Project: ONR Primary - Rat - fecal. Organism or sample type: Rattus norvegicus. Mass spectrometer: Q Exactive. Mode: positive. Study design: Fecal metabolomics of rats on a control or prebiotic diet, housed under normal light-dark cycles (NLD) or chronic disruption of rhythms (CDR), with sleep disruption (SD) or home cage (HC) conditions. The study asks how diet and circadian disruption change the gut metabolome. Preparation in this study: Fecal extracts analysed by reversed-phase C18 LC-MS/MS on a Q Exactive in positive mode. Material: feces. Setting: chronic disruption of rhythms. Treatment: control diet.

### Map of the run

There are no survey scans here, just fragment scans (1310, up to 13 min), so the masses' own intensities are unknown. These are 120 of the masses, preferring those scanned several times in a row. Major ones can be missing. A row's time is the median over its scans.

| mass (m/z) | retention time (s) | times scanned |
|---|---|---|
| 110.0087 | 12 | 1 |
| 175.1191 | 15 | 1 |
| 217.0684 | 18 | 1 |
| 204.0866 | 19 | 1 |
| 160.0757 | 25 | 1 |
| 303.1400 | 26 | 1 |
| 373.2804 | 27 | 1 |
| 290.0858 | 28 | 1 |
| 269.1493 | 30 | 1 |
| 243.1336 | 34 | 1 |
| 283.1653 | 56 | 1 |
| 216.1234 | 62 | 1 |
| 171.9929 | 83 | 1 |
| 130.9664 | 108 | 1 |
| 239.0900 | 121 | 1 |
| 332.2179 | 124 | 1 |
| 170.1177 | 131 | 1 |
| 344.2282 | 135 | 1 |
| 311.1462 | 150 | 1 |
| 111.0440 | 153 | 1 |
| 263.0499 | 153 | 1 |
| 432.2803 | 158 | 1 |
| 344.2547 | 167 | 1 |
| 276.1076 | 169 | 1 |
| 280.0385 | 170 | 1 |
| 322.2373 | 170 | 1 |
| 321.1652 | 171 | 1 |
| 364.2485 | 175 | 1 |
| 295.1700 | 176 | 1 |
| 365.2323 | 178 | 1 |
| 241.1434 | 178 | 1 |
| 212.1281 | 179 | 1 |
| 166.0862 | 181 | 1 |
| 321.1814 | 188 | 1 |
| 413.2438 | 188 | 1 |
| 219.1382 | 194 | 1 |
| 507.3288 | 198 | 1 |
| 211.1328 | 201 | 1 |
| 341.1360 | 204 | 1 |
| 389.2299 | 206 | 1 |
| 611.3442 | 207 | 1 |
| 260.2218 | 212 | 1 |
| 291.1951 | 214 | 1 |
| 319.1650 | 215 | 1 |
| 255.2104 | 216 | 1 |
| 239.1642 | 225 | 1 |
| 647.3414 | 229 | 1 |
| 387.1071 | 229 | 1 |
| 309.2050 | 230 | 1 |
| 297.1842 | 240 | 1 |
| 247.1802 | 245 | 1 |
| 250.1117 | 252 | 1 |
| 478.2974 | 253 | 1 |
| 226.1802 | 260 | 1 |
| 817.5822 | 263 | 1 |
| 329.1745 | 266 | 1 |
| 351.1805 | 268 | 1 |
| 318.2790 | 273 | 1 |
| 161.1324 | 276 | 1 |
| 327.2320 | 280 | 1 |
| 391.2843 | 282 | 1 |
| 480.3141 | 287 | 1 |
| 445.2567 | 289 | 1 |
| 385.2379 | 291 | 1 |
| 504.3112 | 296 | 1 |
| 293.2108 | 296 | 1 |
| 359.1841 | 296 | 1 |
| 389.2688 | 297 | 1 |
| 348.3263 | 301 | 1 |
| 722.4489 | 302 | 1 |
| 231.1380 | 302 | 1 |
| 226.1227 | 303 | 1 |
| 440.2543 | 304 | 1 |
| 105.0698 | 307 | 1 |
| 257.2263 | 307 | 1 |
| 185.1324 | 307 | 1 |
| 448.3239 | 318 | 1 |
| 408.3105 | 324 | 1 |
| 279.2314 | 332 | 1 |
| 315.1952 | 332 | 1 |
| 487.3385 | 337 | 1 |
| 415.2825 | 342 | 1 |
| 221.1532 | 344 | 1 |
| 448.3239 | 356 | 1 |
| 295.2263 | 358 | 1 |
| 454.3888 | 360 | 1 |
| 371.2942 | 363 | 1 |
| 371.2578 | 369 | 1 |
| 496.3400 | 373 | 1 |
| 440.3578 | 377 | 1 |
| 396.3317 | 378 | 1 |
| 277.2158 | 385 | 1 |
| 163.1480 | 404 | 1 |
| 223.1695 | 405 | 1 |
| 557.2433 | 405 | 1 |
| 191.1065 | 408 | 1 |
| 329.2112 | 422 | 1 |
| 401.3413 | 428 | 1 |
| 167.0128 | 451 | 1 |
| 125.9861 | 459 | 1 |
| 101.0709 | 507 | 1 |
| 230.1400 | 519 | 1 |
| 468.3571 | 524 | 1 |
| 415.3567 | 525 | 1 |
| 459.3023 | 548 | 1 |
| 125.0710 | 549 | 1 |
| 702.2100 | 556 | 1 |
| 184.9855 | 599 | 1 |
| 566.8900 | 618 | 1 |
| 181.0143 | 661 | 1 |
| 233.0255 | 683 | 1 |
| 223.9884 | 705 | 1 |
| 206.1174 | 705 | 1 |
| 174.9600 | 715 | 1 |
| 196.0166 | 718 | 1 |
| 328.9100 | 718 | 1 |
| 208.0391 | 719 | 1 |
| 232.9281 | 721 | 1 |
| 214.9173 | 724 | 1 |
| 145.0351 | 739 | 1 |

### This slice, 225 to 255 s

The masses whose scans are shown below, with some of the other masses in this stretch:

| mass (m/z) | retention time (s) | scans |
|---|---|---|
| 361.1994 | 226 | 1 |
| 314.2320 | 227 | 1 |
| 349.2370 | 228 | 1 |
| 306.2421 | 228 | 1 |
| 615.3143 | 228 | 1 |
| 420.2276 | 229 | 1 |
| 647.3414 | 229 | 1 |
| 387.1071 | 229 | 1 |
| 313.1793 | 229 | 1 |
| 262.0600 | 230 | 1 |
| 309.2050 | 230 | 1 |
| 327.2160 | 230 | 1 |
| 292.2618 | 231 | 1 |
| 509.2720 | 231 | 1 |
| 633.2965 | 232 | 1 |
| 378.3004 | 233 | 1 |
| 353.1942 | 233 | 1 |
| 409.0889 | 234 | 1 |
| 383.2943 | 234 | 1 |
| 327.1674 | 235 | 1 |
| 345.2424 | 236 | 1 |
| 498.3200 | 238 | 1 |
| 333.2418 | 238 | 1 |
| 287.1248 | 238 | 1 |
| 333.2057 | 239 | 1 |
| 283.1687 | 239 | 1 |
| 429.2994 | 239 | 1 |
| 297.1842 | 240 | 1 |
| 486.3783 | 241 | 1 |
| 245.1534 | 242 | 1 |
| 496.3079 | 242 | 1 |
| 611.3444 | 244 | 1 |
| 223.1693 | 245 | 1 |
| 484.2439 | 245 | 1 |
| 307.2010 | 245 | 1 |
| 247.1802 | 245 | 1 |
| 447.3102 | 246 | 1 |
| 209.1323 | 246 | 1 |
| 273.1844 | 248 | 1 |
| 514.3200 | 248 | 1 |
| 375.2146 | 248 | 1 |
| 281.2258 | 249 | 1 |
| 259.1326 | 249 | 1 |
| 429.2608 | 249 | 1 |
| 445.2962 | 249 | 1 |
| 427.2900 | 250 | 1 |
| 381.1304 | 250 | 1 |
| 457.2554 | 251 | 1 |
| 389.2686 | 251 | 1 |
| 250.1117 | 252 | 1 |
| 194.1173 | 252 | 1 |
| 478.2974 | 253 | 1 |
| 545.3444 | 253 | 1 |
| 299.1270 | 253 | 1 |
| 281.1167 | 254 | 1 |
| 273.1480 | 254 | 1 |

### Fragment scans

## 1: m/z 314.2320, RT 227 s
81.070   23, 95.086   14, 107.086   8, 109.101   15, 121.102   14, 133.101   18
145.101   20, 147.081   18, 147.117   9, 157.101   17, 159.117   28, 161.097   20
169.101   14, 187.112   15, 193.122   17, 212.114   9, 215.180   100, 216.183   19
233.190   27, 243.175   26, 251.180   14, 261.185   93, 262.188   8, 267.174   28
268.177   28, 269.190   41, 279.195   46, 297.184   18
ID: C17H32NO4+; most likely C17H28O4 as [M+NH4]+. No structure assigned. Estimated probability 0.88.
Peaks: 81.070 C6H9+; 95.086 C7H11+; 107.086 C8H11+; 109.101 C8H13+; 121.102 C9H13+; 133.101 C10H13+; 145.101 C11H13+; 147.081 C10H11O+; 147.117 C11H15+; 157.101 C12H13+; 159.117 C12H15+; 161.097 C11H13O+; 169.101 C13H13+; 215.180 C16H23+; 233.190 C16H25O+; 243.175 C17H23O+; 261.185 C17H25O2+; 279.195 C17H27O3+

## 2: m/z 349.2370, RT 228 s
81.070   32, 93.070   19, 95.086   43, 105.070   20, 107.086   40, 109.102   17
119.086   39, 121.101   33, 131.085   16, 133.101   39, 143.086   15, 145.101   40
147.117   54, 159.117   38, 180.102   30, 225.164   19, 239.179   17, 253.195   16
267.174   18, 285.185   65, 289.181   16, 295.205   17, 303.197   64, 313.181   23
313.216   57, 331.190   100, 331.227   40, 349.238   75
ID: The ion is C21H33O4+. Estimated probability 1.00. Likely class: Steroids and steroid derivatives.
Peaks: 81.070 C6H9+; 93.070 C7H9+; 95.086 C7H11+; 105.070 C8H9+; 107.086 C8H11+; 109.102 C8H13+; 119.086 C9H11+; 121.101 C9H13+; 131.085 C10H11+; 133.101 C10H13+; 143.086 C11H11+; 145.101 C11H13+; 147.117 C11H15+; 159.117 C12H15+; 239.179 C18H23+; 253.195 C19H25+; 267.174 C19H23O+; 285.185 C19H25O2+; 289.181 C18H25O3+; 295.205 C21H27O+; 303.197 C19H27O3+; 313.216 C21H29O2+; 331.227 C21H31O3+; 349.238 C21H33O4+ (precursor)

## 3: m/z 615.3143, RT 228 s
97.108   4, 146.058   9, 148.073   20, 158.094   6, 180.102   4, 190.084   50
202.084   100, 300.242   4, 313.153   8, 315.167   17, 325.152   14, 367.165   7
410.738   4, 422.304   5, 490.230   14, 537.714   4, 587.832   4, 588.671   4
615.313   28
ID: [M+Na]+ of C33H44N4O6; best candidate, uncertain: Urobilinogen, CCC1=C(C)C(Cc2[nH]c(Cc3[nH]c(CC4NC(=O)C(C)=C4CC)c(C)c3CCC(=O)O)c(CCC(=O)O)c2C)NC1=O. Estimated probability 0.67. Likely class: Tetrapyrroles and derivatives.
Chance of each structure for C33H44N4O6 [M+Na]+: Urobilinogen, CCC1=C(C)C(Cc2[nH]c(Cc3[nH]c(CC4NC(=O)C(C)=C4CC)c(C)c3CCC(=O)O)c(CCC(=O)O)c2C)NC1=O (0.67); CCC1=C(C)C(Cc2[nH]c(Cc3[nH]c(CC4NC(=O)C(CC)=C4C)c(C)c3CCC(=O)O)c(CCC(=O)O)c2C)NC1=O (0.08); none of these (0.25)
Peaks: 146.058 C7H9NNaO+; 148.073 C7H11NNaO+; 158.094 C9H13NNa+; 190.084 C9H13NNaO2+; 202.084 C10H13NNaO2+; 313.153 C16H22N2NaO3+; 367.165 C21H23N2O4+; 490.230 C26H33N3NaO5+; 615.313 C33H44N4NaO6+ (precursor)

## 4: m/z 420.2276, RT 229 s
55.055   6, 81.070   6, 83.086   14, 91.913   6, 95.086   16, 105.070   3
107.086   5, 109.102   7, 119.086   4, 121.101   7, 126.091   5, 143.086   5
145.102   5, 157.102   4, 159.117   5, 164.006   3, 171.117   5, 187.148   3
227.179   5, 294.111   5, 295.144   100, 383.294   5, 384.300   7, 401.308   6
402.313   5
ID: Best ion formula, uncertain: C25H30N3O3+. This scan alone may not settle the call. Estimated probability 0.69.
Peaks: 55.055 C4H7+; 81.070 C6H9+; 83.086 C6H11+; 95.086 C7H11+; 107.086 C8H11+; 109.102 C8H13+; 121.101 C9H13+; 126.091 C7H12NO+; 143.086 C11H11+; 145.102 C11H13+; 157.102 C12H13+; 159.117 C12H15+; 171.117 C13H15+; 227.179 C17H23+; 295.144 C18H19N2O2+

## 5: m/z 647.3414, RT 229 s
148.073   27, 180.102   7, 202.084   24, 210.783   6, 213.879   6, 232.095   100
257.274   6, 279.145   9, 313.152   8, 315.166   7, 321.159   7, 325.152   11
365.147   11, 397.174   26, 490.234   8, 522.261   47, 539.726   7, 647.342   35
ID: C34H48N4NaO7+; most likely C34H48N4O7 as [M+Na]+. No structure assigned. Estimated probability 0.81.
Peaks: 148.073 C7H11NNaO+; 180.102 C10H14NO2+; 202.084 C10H13NNaO2+; 232.095 C11H15NNaO3+; 315.166 C13H23N4O5+; 647.342 C34H48N4NaO7+ (precursor)

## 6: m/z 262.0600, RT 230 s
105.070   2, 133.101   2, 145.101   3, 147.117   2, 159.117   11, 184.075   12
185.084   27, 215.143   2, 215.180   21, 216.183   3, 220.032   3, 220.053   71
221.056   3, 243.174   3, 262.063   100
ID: C14H13ClNO2+; most likely C14H12ClNO2 as [M+H]+. No structure assigned. Estimated probability 0.73.
Peaks: 145.101 C11H13+; 184.075 C12H10NO+; 185.084 C12H11NO+•; 220.053 C12H11ClNO+; 262.063 C14H13ClNO2+ (precursor)

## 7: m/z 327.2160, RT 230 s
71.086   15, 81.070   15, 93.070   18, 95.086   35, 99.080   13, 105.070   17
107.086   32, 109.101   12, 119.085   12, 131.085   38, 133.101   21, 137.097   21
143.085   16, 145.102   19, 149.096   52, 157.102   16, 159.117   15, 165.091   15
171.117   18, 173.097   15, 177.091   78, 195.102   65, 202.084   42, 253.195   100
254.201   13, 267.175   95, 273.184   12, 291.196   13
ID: Best ion formula, uncertain: C18H31O5+. This scan alone may not settle the call. Estimated probability 0.88.
Peaks: 71.086 C5H11+; 81.070 C6H9+; 93.070 C7H9+; 95.086 C7H11+; 99.080 C6H11O+; 105.070 C8H9+; 107.086 C8H11+; 109.101 C8H13+; 119.085 C9H11+; 131.085 C10H11+; 133.101 C10H13+; 137.097 C9H13O+; 143.085 C11H11+; 145.102 C11H13+; 149.096 C10H13O+; 157.102 C12H13+; 159.117 C12H15+; 165.091 C10H13O2+; 171.117 C13H15+; 173.097 C12H13O+; 177.091 C11H13O2+; 195.102 C11H15O3+; 291.196 C18H27O3+

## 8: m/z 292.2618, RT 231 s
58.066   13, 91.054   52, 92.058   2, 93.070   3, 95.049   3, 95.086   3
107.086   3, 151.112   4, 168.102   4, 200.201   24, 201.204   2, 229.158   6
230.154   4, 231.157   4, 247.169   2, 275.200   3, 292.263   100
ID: C19H34NO+; most likely C19H34NO as [M]+. No structure assigned. Estimated probability 0.85.
Chance of each structure for C19H34NO [M]+: C[N+](C)(CCCCCCCCCCO)Cc1ccccc1 (in silico) (0.17); none of these (0.83)
Peaks: 58.066 C3H8N+; 91.054 C7H7+; 93.070 C7H9+; 95.049 C6H7O+; 95.086 C7H11+; 107.086 C8H11+; 151.112 C10H15O+; 200.201 C12H26NO+; 292.263 C19H34NO+ (precursor)

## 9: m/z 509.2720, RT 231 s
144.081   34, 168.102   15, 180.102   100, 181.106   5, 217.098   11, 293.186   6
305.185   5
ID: By mass alone: 144.081 C10H10N+. Formula: undetermined. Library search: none.

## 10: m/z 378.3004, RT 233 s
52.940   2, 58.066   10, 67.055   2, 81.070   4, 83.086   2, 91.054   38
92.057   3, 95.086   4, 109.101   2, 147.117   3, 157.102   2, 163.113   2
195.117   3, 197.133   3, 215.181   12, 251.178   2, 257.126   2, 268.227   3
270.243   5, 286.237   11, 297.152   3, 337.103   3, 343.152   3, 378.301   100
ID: C23H40NO3+; most likely C23H40NO3 as [M]+. No structure assigned. Estimated probability 0.72.
Chance of each structure for C23H40NO3 [M]+: C[N+](C)(CCCCCCCCCCCCC(O)C(=O)O)Cc1ccccc1 (in silico) (0.17); none of these (0.83)
Peaks: 58.066 C3H8N+; 67.055 C5H7+; 81.070 C6H9+; 83.086 C6H11+; 91.054 C7H7+; 95.086 C7H11+; 109.101 C8H13+; 147.117 C11H15+; 157.102 C12H13+; 163.113 C11H15O+; 195.117 C15H15+; 197.133 C15H17+; 215.181 C16H23+; 268.227 C16H30NO2+; 270.243 C16H32NO2+; 286.237 C16H32NO3+; 378.301 C23H40NO3+ (precursor)

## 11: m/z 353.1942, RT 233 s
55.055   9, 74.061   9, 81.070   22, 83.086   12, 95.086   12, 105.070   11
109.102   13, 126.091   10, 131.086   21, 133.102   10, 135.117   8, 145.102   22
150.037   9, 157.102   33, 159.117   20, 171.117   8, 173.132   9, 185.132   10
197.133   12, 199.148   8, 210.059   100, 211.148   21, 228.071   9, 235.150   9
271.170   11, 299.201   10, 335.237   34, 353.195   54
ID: Best ion formula, uncertain: C19H29O6+. This scan alone may not settle the call. Estimated probability 0.77.
Peaks: 55.055 C4H7+; 81.070 C6H9+; 83.086 C6H11+; 95.086 C7H11+; 105.070 C8H9+; 109.102 C8H13+; 131.086 C10H11+; 133.102 C10H13+; 135.117 C10H15+; 145.102 C11H13+; 157.102 C12H13+; 159.117 C12H15+; 171.117 C13H15+; 173.132 C13H17+; 185.132 C14H17+; 199.148 C15H19+; 211.148 C16H19+; 271.170 C18H23O2+; 353.195 C19H29O6+ (precursor)

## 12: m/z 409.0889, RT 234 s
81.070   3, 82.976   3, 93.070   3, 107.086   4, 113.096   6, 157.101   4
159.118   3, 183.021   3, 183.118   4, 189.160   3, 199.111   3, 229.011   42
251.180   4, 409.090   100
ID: C20H18NaO8+; most likely C20H18O8 as [M+Na]+. No structure assigned. Estimated probability 0.77.
Chance of each structure for C20H18O8 [M+Na]+: Cleomiscosin A, COc1cc(C2Oc3c(OC)cc4ccc(=O)oc4c3OC2CO)ccc1O (0.20); Cleomiscosin B, COc1cc(C2Oc3c(c(OC)cc4ccc(=O)oc34)OC2CO)ccc1O (0.07); COc1cc(C2Oc3c(c(CO)cc4ccc(=O)oc34)OC2CO)ccc1O (0.03); COc1cc(C2Oc3c(CO)cc4ccc(=O)oc4c3OC2CO)ccc1O (0.03); none of these (0.67)
Peaks: 81.070 C6H9+; 93.070 C7H9+; 107.086 C8H11+; 157.101 C12H13+; 159.118 C12H15+; 183.118 C14H15+; 199.111 C14H15O+; 229.011 C10H6NaO5+; 409.090 C20H18NaO8+ (precursor)

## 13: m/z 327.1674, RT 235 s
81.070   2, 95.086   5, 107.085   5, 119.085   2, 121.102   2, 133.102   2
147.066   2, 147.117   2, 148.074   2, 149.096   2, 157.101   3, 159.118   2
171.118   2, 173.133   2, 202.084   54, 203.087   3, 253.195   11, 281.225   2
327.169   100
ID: By mass alone: 107.085 C8H11+, 95.086 C7H11+. Formula: undetermined. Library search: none.

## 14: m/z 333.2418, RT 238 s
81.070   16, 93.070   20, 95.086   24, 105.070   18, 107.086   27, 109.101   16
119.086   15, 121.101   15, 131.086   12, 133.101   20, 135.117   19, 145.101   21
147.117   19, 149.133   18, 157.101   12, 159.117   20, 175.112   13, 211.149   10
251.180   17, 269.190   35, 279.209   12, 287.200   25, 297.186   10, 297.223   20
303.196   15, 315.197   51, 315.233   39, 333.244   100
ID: C21H33O3+; most likely C21H32O3 as [M+H]+. No structure assigned. Estimated probability 0.71. Likely class: Steroids and steroid derivatives.
Chance of each structure for C21H32O3 [M+H]+: Alfaxalone, CC(=O)C1CCC2C3CCC4CC(O)CCC4(C)C3C(=O)CC12C (0.14); 5beta-dihydrodeoxycorticosterone, CC12CCC(=O)CC1CCC1C2CCC2(C)C(C(=O)CO)CCC12 (0.10); CC(O)C1CCC2C3C(=O)C=C4CC(O)CCC4(C)C3CCC12C (0.07); oxymetholone, CC12CC(=CO)C(=O)CC1CCC1C2CCC2(C)C1CCC2(C)O (0.05); none of these (0.64)
Peaks: 81.070 C6H9+; 93.070 C7H9+; 95.086 C7H11+; 105.070 C8H9+; 107.086 C8H11+; 109.101 C8H13+; 119.086 C9H11+; 121.101 C9H13+; 131.086 C10H11+; 133.101 C10H13+; 135.117 C10H15+; 145.101 C11H13+; 147.117 C11H15+; 149.133 C11H17+; 157.101 C12H13+; 159.117 C12H15+; 175.112 C12H15O+; 251.180 C19H23+; 269.190 C19H25O+; 287.200 C19H27O2+; 297.223 C21H29O+; 303.196 C19H27O3+; 315.233 C21H31O2+; 333.244 C21H33O3+ (precursor)

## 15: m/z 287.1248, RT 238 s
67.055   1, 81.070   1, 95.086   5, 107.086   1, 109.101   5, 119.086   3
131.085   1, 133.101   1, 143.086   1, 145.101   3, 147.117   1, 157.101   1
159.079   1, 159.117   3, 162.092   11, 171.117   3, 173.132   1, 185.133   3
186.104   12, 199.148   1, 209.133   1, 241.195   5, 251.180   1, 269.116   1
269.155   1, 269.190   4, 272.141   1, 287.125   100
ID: C15H20NaO4+; most likely C15H20O4 as [M+Na]+. No structure assigned. Estimated probability 0.72.
Peaks: 67.055 C5H7+; 81.070 C6H9+; 95.086 C7H11+; 107.086 C8H11+; 109.101 C8H13+; 119.086 C9H11+; 131.085 C10H11+; 133.101 C10H13+; 143.086 C11H11+; 145.101 C11H13+; 147.117 C11H15+; 157.101 C12H13+; 159.117 C12H15+; 171.117 C13H15+; 173.132 C13H17+; 185.133 C14H17+; 186.104 C13H14O+•; 269.116 C15H18NaO3+; 287.125 C15H20NaO4+ (precursor)

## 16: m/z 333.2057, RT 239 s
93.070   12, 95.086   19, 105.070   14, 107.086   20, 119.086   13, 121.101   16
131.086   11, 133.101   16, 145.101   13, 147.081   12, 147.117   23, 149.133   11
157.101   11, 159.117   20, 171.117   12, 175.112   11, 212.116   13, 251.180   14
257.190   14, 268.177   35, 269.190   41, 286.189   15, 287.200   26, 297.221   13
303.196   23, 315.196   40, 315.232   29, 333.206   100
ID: C20H29O4+; most likely C20H28O4 as [M+H]+. No structure assigned. Estimated probability 0.70.
Peaks: 93.070 C7H9+; 95.086 C7H11+; 105.070 C8H9+; 107.086 C8H11+; 119.086 C9H11+; 121.101 C9H13+; 131.086 C10H11+; 133.101 C10H13+; 145.101 C11H13+; 147.081 C10H11O+; 147.117 C11H15+; 149.133 C11H17+; 157.101 C12H13+; 159.117 C12H15+; 171.117 C13H15+; 175.112 C12H15O+; 251.180 C19H23+; 257.190 C18H25O+; 269.190 C19H25O+; 287.200 C19H27O2+; 303.196 C19H27O3+; 315.196 C20H27O3+; 333.206 C20H29O4+ (precursor)

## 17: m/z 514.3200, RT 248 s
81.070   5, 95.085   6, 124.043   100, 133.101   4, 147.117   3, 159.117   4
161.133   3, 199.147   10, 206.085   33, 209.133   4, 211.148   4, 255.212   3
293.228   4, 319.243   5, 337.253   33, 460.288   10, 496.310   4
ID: Tentatively CC(CCC(=O)NCCS(C)(=O)=O)C1CCC2C3C(O)CC4CC(O)CCC4(C)C3CC(O)C12C or a related isomer (C27H47NO6S, [M+H]+). Estimated probability 0.51. Likely class: Steroids and steroid derivatives.
Chance of each structure for C27H47NO6S [M+H]+: CC(CCC(=O)NCCS(C)(=O)=O)C1CCC2C3C(O)CC4CC(O)CCC4(C)C3CC(O)C12C (0.25); CC(CCC(=O)NCCS(C)(=O)=O)C1CCC2C3C(O)C(O)C4CC(O)CCC4(C)C3CCC12C (in silico) (0.06); none of these (0.69)
Peaks: 81.070 C6H9+; 95.085 C7H11+; 124.043 C3H10NO2S+; 159.117 C12H15+; 199.147 C15H19+; 206.085 C8H16NO3S+; 209.133 C16H17+; 211.148 C16H19+; 319.243 C24H31+; 337.253 C24H33O+; 460.288 C27H42NO3S+; 496.310 C27H46NO5S+

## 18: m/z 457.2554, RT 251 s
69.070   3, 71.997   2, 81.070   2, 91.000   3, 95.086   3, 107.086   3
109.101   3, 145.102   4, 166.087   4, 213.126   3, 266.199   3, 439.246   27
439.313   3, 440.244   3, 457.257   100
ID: C25H38NaO6+; most likely C25H38O6 as [M+Na]+. No structure assigned. Estimated probability 0.87. Likely class: Prenol lipids.
Peaks: 69.070 C5H9+; 81.070 C6H9+; 95.086 C7H11+; 107.086 C8H11+; 109.101 C8H13+; 145.102 C11H13+; 213.126 C13H18NaO+; 439.246 C25H36NaO5+; 457.257 C25H38NaO6+ (precursor)

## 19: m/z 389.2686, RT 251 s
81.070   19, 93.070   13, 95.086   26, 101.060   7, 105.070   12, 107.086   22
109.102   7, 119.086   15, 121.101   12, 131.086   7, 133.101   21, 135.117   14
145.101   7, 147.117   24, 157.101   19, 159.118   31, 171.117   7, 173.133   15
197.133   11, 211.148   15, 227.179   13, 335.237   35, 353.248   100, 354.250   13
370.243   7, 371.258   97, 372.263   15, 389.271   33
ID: C24H37O4+; most likely C24H40O6 as [M+H-2H2O]+. No structure assigned. Estimated probability 0.81. Likely class: Steroids and steroid derivatives.
Chance of each structure: 3beta,7alpha,12alpha-Trihydroxychol-5-en-24-oic Acid, CC(CCC(=O)O)C1CCC2C3C(O)C=C4CC(O)CCC4(C)C3CC(O)C12C as [M+H-H2O]+ (0.11); CC(CCC(=O)O)C1CCC2C3C(O)C(O)C4CC(O)CCC4(C)C3CC(O)C12C as [M+H-2H2O]+ (0.05); CC(CCC(=O)O)C1CCC2C3C(=O)C(O)C4CC(O)CCC4(C)C3CCC12C as [M+H-H2O]+ (0.04); none of these (0.80)
Peaks: 81.070 C6H9+; 93.070 C7H9+; 95.086 C7H11+; 101.060 C5H9O2+; 105.070 C8H9+; 107.086 C8H11+; 109.102 C8H13+; 119.086 C9H11+; 121.101 C9H13+; 131.086 C10H11+; 133.101 C10H13+; 135.117 C10H15+; 145.101 C11H13+; 147.117 C11H15+; 157.101 C12H13+; 159.118 C12H15+; 171.117 C13H15+; 173.133 C13H17+; 197.133 C15H17+; 211.148 C16H19+; 227.179 C17H23+; 335.237 C24H31O+; 353.248 C24H33O2+; 371.258 C24H35O3+; 389.271 C24H37O4+ (precursor)

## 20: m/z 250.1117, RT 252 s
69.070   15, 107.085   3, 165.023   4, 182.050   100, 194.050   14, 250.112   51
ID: [M+H]+ of C11H15N5S; best candidate, uncertain: N-(3-methylbut-2-enyl)-2-methylsulfanyl-7H-purin-6-amine, CSc1nc(NCC=C(C)C)c2[nH]cnc2n1. Estimated probability 0.61.
Chance of each structure for C11H15N5S [M+H]+: N-(3-methylbut-2-enyl)-2-methylsulfanyl-7H-purin-6-amine, CSc1nc(NCC=C(C)C)c2[nH]cnc2n1 (0.61); none of these (0.39)
Peaks: 69.070 C5H9+; 182.050 C6H8N5S+; 194.050 C7H8N5S+; 250.112 C11H16N5S+ (precursor)

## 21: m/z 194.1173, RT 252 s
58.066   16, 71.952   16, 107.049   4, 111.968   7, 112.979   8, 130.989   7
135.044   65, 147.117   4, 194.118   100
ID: C11H16NO2+; most likely C11H16NO2 as [M]+. No structure assigned. Estimated probability 0.80.
Chance of each structure for C11H16NO2 [M]+: (4-carboxyphenyl)methyl-trimethylazanium, C[N+](C)(C)Cc1ccc(C(=O)O)cc1 (0.48); (3-carboxyphenyl)methyl-trimethylazanium, C[N+](C)(C)Cc1cccc(C(=O)O)c1 (0.03); none of these (0.49)
Peaks: 58.066 C3H8N+; 107.049 C7H7O+; 135.044 C8H7O2+; 194.118 C11H16NO2+ (precursor)

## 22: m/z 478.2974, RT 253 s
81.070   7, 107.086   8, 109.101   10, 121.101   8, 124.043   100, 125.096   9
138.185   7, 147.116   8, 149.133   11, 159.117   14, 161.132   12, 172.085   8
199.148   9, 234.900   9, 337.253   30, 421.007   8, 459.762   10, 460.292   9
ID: Appears at about the same time as scan 17, and together they fit one molecule, C27H47NO6S, as [M+H]+ there and [M+H-2H2O]+ here. So this ion is probably C27H44NO4S+.
Peaks: 81.070 C6H9+; 107.086 C8H11+; 109.101 C8H13+; 121.101 C9H13+; 124.043 C3H10NO2S+; 125.096 C8H13O+; 147.116 C11H15+; 149.133 C11H17+; 159.117 C12H15+; 161.132 C12H17+; 199.148 C15H19+; 337.253 C24H33O+

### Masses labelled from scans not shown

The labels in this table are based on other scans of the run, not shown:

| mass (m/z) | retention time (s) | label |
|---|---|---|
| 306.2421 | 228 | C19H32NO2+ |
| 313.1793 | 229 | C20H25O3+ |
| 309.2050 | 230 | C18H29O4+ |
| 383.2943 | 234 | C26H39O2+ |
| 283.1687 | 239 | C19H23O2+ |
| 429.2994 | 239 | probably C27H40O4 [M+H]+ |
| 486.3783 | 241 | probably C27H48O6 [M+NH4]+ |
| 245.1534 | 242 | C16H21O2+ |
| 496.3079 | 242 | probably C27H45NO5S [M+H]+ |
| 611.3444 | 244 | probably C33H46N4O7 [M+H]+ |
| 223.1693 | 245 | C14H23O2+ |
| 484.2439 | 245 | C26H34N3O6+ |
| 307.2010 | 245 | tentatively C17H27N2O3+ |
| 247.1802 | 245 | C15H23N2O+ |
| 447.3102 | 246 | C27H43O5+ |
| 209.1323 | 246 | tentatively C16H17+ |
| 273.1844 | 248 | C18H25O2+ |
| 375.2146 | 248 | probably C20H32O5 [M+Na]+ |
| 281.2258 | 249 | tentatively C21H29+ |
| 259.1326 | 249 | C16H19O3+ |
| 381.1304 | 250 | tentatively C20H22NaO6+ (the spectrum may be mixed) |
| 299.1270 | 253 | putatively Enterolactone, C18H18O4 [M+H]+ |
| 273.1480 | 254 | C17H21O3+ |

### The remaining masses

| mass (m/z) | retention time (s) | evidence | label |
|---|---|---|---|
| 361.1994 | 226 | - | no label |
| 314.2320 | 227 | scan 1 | probably C17H28O4 [M+NH4]+ |
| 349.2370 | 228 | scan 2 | C21H33O4+ |
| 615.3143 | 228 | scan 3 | tentatively Urobilinogen, C33H44N4O6 [M+Na]+ |
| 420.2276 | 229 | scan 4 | tentatively C25H30N3O3+ |
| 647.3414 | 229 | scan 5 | probably C34H48N4O7 [M+Na]+ |
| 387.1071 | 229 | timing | probably [M+H]+ of the molecule that gives 409.0889 (C20H18O8) |
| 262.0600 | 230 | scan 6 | probably C14H12ClNO2 [M+H]+ |
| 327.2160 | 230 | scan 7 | tentatively C18H31O5+ |
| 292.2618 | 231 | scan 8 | probably C19H34NO [M]+ |
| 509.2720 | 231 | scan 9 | no label |
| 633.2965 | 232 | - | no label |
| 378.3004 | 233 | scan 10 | probably C23H40NO3 [M]+ |
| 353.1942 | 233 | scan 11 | tentatively C19H29O6+ |
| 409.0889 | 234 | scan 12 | probably C20H18O8 [M+Na]+ |
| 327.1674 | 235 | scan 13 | no label |
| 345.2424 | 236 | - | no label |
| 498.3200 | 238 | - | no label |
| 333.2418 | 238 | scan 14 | probably C21H32O3 [M+H]+ |
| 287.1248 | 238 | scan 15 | probably C15H20O4 [M+Na]+ |
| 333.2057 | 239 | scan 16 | probably C20H28O4 [M+H]+ |
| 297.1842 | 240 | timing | probably [M+H-2H2O]+ of the molecule that gives 333.2057 (C20H28O4) |
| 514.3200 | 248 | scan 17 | tentatively CC(CCC(=O)NCCS(C)(=O)=O)C1CCC2C3C(O)CC4CC(O)CCC4(C)C3CC(O)C12C or an isomer, C27H47NO6S [M+H]+ |
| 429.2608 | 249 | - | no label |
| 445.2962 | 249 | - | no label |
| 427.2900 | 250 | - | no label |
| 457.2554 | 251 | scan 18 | probably C25H38O6 [M+Na]+ |
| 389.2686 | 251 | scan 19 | probably C24H40O6 [M+H-2H2O]+ |
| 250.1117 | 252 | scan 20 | tentatively N-(3-methylbut-2-enyl)-2-methylsulfanyl-7H-purin-6-amine, C11H15N5S [M+H]+ |
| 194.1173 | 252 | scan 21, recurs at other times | probably C11H16NO2 [M]+ (perhaps background, or a peak's tail) |
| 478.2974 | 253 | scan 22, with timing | probably [M+H-2H2O]+ of the molecule that gives 514.3200 (C27H47NO6S) |
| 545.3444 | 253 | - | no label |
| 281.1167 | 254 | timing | probably [M+H-H2O]+ of the molecule that gives 299.1270 (putatively Enterolactone) |

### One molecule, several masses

- At 234 s, 2 masses probably come from one molecule, C20H18O8: 409.0889 [M+Na]+ and 387.1071 [M+H]+.
- At 239 s, 2 masses probably come from one molecule, C20H28O4: 333.2057 [M+H]+ and 297.1842 [M+H-2H2O]+.
- At 248 s, 2 masses probably come from one molecule, tentatively CC(CCC(=O)NCCS(C)(=O)=O)C1CCC2C3C(O)CC4CC(O)CCC4(C)C3CC(O)C12C or an isomer (C27H47NO6S): 514.3200 [M+H]+ and 478.2974 [M+H-2H2O]+.
- At 253 s, 2 masses probably come from one molecule, putatively Enterolactone (C18H18O4): 299.1270 [M+H]+ and 281.1167 [M+H-H2O]+.